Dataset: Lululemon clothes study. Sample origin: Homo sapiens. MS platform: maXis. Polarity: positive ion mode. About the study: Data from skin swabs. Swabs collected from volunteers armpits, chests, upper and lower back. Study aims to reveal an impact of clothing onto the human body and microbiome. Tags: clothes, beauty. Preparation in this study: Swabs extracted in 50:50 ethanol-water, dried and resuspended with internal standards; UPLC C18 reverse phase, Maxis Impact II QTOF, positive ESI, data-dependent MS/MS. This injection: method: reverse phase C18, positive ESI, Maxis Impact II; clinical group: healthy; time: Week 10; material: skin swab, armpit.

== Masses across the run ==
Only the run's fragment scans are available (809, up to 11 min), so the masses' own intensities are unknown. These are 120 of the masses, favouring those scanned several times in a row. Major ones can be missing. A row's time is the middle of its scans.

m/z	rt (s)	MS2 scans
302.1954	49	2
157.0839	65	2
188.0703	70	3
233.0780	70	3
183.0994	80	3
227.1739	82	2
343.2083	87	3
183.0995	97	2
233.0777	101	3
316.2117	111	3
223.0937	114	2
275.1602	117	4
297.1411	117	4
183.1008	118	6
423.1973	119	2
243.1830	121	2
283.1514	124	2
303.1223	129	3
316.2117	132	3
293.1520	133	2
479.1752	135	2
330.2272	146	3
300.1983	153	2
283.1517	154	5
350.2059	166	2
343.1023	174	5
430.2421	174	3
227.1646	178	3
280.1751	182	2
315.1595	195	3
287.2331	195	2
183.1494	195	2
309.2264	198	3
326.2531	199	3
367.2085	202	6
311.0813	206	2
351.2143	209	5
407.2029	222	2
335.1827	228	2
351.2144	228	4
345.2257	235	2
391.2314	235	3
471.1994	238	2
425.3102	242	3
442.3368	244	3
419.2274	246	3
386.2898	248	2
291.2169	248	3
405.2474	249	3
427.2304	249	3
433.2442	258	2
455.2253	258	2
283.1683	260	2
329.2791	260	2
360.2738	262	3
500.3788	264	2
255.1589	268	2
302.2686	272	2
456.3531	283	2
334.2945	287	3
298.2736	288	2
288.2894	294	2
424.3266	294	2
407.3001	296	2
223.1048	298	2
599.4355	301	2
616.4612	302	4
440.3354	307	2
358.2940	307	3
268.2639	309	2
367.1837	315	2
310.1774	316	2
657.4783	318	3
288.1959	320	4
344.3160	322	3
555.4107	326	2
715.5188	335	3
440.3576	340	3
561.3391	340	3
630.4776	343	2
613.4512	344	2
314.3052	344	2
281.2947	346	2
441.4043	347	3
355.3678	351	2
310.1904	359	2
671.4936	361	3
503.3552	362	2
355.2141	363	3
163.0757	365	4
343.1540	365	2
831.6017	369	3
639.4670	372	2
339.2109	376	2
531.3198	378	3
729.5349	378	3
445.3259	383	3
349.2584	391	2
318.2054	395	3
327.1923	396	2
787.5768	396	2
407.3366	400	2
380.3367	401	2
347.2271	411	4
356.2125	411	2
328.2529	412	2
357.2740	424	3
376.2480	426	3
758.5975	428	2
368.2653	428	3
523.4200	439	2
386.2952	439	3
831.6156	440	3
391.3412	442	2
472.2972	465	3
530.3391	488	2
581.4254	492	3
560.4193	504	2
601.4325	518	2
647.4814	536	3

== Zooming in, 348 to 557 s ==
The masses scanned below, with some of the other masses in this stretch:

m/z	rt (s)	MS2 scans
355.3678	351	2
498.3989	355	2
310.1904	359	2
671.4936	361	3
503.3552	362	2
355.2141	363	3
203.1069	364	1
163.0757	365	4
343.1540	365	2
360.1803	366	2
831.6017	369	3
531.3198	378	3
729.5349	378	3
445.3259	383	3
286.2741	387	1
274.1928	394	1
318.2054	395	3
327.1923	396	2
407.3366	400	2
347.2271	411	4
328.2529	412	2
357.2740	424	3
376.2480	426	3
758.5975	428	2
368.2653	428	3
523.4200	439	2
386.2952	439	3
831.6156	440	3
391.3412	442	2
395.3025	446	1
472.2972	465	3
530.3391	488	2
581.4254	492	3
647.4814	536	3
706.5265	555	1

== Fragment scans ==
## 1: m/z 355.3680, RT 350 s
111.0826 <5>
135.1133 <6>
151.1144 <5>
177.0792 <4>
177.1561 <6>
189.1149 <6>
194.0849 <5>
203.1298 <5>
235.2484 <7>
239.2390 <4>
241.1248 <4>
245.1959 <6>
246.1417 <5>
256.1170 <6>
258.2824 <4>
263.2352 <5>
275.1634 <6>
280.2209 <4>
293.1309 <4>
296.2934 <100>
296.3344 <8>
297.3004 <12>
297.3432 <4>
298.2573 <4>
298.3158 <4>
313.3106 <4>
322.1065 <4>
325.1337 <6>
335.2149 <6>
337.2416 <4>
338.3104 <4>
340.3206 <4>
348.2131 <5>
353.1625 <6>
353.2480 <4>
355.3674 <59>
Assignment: Mass differences fit C3H9N to 296.2934. Tentative formulas, best first: C22H47N2O+, score 0.17.

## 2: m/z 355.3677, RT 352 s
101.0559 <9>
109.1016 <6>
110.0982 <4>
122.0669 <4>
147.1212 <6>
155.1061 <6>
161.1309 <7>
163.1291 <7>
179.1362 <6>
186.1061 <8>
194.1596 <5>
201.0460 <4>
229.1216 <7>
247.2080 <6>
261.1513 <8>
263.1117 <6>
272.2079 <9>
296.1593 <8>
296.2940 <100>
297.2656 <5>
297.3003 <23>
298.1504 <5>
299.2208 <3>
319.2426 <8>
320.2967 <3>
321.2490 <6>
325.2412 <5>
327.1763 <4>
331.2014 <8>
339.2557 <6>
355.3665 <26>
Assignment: Tentative composition C22H47N2O+.
Candidates for C22H47N2O [M]+, with the chance of each:
  29% 3-(hexadecanoylamino)propyl-trimethylazanium, CCCCCCCCCCCCCCCC(=O)NCCC[N+](C)(C)C
  71% not listed
Peaks:
  109.1016 = C8H13+
  161.1309 = C12H17+
  296.2940 = C19H38NO+ (loss of C3H9N)
  355.3665 = C22H47N2O+ precursor

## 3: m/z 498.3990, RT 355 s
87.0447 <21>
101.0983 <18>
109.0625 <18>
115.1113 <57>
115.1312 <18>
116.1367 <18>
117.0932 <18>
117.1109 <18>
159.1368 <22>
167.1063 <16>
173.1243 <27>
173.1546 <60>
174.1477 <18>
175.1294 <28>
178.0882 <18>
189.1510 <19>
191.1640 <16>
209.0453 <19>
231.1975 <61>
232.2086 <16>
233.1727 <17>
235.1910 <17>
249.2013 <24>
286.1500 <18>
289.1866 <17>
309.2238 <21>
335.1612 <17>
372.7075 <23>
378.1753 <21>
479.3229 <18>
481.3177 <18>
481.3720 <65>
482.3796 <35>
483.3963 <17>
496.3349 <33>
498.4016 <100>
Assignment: Ion formula C25H56NO8+; adduct and structure open. A better scan would help confirm this.

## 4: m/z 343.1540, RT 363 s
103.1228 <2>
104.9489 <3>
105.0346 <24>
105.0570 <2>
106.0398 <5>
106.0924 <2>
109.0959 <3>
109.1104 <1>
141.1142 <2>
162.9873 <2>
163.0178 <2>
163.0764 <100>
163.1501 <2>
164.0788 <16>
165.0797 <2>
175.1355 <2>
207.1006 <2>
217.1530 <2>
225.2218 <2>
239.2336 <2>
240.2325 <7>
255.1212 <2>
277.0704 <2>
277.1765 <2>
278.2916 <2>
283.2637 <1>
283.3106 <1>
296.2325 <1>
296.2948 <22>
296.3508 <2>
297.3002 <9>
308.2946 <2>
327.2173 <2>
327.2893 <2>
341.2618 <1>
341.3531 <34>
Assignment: [M+H]+ of C20H22O5; probably Di(propylene glycol) dibenzoate, CC(COCC(C)OC(=O)c1ccccc1)OC(=O)c1ccccc1 or a near isomer. Class: Benzene and substituted derivatives.
Candidates for C20H22O5 [M+H]+, with the chance of each:
  43% Di(propylene glycol) dibenzoate, CC(COCC(C)OC(=O)c1ccccc1)OC(=O)c1ccccc1
  17% 2-(2-benzoyloxypropoxy)propyl benzoate, CC(COC(=O)c1ccccc1)OCC(C)OC(=O)c1ccccc1
  10% 2-(1-benzoyloxypropan-2-yloxy)propyl benzoate, CC(COC(=O)c1ccccc1)OC(C)COC(=O)c1ccccc1
  7% 3-(3-benzoyloxypropoxy)propyl benzoate, O=C(OCCCOCCCOC(=O)c1ccccc1)c1ccccc1
  23% not listed
Peaks:
  105.0346 = C7H5O+
  163.0764 = C10H11O2+ (loss of C10H12O3)

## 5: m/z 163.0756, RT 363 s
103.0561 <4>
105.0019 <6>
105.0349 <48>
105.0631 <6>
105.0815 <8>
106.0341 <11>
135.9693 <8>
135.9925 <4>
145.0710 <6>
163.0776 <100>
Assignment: Tentative formulas, best first: C10H11O2+, score 0.55. Assuming C10H11O2+: assigned ions: 105.0349 C7H5O+, 103.0561 C8H7+.

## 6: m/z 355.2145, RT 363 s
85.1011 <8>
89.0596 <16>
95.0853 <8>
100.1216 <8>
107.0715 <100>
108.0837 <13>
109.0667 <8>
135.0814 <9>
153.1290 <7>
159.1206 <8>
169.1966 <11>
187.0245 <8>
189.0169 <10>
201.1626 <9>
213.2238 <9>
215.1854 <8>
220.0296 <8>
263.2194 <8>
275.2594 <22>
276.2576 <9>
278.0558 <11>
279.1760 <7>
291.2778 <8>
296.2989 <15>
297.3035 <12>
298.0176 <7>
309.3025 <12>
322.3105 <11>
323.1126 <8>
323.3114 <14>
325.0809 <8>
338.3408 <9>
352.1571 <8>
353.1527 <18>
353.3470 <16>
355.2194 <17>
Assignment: [M+H]+ of C16H34O6S; probably 2-(2-dodecoxyethoxy)ethyl hydrogen sulfate, CCCCCCCCCCCCOCCOCCOS(=O)(=O)O or a near isomer. Class: Organic sulfuric acids and derivatives. A better scan would help confirm this.
Peaks:
  85.1011 = C6H13+
  89.0596 = C4H9O2+
  95.0853 = C7H11+
  107.0715 = C4H11O3+
  109.0667 = C7H9O+
  135.0814 = C9H11O+
  153.1290 = C10H17O+
  159.1206 = C9H19S+ (loss of C7H16O6)
  169.1966 = C12H25+ (loss of C4H10O6S)
  201.1626 = C15H21+
  213.2238 = C14H29O+ (loss of C2H6O5S)
  215.1854 = C13H27S+ (loss of C3H8O6)
  263.2194 = C14H31O4+ (loss of C2H4O2S)
  275.2594 = C16H35O3+ (loss of SO3)

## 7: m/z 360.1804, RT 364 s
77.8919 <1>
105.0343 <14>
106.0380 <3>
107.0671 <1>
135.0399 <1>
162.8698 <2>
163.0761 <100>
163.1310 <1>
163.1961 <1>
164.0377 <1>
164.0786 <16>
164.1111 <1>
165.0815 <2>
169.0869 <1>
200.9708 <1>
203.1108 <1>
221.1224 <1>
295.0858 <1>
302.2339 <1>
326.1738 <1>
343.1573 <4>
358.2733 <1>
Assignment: Elutes with scan 4, and the two masses fit one molecule, C20H22O5, as [M+H]+ there and [M+NH4]+ here. The ion is then C20H26NO5+.
Peaks:
  105.0343 = C7H5O+
  163.0761 = C10H11O2+ (loss of C10H15NO3)

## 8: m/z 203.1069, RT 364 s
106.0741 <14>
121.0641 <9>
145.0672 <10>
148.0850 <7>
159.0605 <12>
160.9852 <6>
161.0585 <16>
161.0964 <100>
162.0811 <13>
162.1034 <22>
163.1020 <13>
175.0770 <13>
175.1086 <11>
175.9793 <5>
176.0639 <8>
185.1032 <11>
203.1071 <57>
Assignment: Ion C13H15O2+, likely [M+H]+ of C13H14O2; structure open.
Candidates for C13H14O2 [M+H]+, with the chance of each:
  32% octadecanoyl-[ACP], C=C(C)C1Cc2cc(C(C)=O)ccc2O1
  68% not listed
Peaks:
  121.0641 = C8H9O+ (loss of C5H6O)
  161.0585 = C10H9O2+ (loss of C3H6)
  161.0964 = C11H13O+ (loss of C2H2O)
  175.0770 = C11H11O2+ (loss of C2H4)
  203.1071 = C13H15O2+ precursor

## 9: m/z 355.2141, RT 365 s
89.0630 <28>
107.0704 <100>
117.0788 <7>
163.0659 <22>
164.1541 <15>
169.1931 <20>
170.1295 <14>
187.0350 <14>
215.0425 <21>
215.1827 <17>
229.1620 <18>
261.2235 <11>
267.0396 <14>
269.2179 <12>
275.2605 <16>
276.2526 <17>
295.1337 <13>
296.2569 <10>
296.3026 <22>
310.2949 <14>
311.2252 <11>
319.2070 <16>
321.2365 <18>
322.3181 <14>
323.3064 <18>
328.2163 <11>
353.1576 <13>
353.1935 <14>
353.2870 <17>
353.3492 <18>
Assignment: Tentative composition C16H35O6S+. A better scan would help confirm this. Much of the strong signal is not assigned to this ion.

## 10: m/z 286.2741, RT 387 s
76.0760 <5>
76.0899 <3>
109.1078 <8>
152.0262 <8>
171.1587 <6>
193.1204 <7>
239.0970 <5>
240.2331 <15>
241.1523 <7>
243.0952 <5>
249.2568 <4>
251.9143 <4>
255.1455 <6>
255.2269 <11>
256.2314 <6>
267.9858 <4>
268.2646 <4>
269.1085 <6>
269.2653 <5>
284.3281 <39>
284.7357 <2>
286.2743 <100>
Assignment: Tentative composition C17H36NO2+. A better scan would help confirm this.

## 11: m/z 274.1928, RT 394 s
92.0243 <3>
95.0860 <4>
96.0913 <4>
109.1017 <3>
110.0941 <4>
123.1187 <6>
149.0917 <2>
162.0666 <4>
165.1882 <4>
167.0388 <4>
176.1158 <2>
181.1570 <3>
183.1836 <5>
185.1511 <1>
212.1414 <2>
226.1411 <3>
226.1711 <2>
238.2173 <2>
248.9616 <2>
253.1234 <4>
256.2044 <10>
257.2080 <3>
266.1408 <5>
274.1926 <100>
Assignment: Mass differences fit HCl to 238.2173. Fragments with one fitting formula: 123.1187 C9H15+.

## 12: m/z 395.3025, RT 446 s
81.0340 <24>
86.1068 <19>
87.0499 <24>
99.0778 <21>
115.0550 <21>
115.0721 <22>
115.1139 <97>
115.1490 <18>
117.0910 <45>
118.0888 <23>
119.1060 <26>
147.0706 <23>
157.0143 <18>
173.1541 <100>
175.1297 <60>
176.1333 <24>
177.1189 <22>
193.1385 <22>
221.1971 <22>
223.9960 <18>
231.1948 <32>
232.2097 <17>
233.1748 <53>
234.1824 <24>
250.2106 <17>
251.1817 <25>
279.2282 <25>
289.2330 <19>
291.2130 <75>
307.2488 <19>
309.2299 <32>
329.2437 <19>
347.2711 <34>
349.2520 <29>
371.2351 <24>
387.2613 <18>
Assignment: Tentative composition C20H43O7+. A better scan would help confirm this. Much of the strong signal is not assigned to this ion.

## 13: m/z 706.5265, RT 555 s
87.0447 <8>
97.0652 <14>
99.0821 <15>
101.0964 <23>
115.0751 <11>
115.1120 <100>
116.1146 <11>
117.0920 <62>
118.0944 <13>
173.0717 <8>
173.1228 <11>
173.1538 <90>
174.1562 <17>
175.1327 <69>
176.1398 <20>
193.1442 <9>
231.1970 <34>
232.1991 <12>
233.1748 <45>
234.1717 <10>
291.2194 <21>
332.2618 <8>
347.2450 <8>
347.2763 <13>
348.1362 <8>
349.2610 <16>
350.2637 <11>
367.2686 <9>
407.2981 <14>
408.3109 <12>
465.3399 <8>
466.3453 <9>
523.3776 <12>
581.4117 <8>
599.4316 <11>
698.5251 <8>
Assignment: Fragments with one fitting formula: 99.0821 C6H11O+, 87.0447 C4H7O2+. Tentative formulas, best first: C41H72NO8+, score 0.41.

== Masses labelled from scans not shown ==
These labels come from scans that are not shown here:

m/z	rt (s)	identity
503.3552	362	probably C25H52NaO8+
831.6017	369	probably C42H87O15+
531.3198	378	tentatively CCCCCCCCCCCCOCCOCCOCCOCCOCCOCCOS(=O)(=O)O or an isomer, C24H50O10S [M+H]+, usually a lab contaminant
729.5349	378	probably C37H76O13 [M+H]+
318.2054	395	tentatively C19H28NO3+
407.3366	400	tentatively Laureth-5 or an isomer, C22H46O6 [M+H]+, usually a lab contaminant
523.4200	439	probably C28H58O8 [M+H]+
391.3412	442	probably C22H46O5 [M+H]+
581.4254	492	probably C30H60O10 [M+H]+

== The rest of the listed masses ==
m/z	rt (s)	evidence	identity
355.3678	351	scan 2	tentatively C22H47N2O+
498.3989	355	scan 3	probably C25H56NO8+
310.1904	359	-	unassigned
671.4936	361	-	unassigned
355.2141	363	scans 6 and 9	likely 2-(2-dodecoxyethoxy)ethyl hydrogen sulfate or an isomer, C16H34O6S [M+H]+, usually a lab contaminant
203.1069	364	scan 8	probably C13H14O2 [M+H]+
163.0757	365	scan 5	unassigned
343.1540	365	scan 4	likely Di(propylene glycol) dibenzoate or an isomer, C20H22O5 [M+H]+, usually a lab contaminant
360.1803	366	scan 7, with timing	probably [M+NH4]+ of the molecule that gives 343.1540 (likely Di(propylene glycol) dibenzoate or an isomer), usually a lab contaminant
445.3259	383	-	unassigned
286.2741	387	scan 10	tentatively C17H36NO2+
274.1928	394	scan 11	unassigned
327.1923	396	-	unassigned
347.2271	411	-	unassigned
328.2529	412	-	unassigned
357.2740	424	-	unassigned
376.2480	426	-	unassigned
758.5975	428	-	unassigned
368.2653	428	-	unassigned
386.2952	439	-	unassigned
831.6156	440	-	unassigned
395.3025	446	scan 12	tentatively C20H43O7+ (the spectrum may be mixed)
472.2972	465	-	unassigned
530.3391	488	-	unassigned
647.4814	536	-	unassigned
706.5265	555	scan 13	unassigned

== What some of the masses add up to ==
- At 365 s, 2 masses probably come from one molecule, likely Di(propylene glycol) dibenzoate or an isomer (C20H22O5), usually a lab contaminant: 343.1540 [M+H]+ and 360.1803 [M+NH4]+.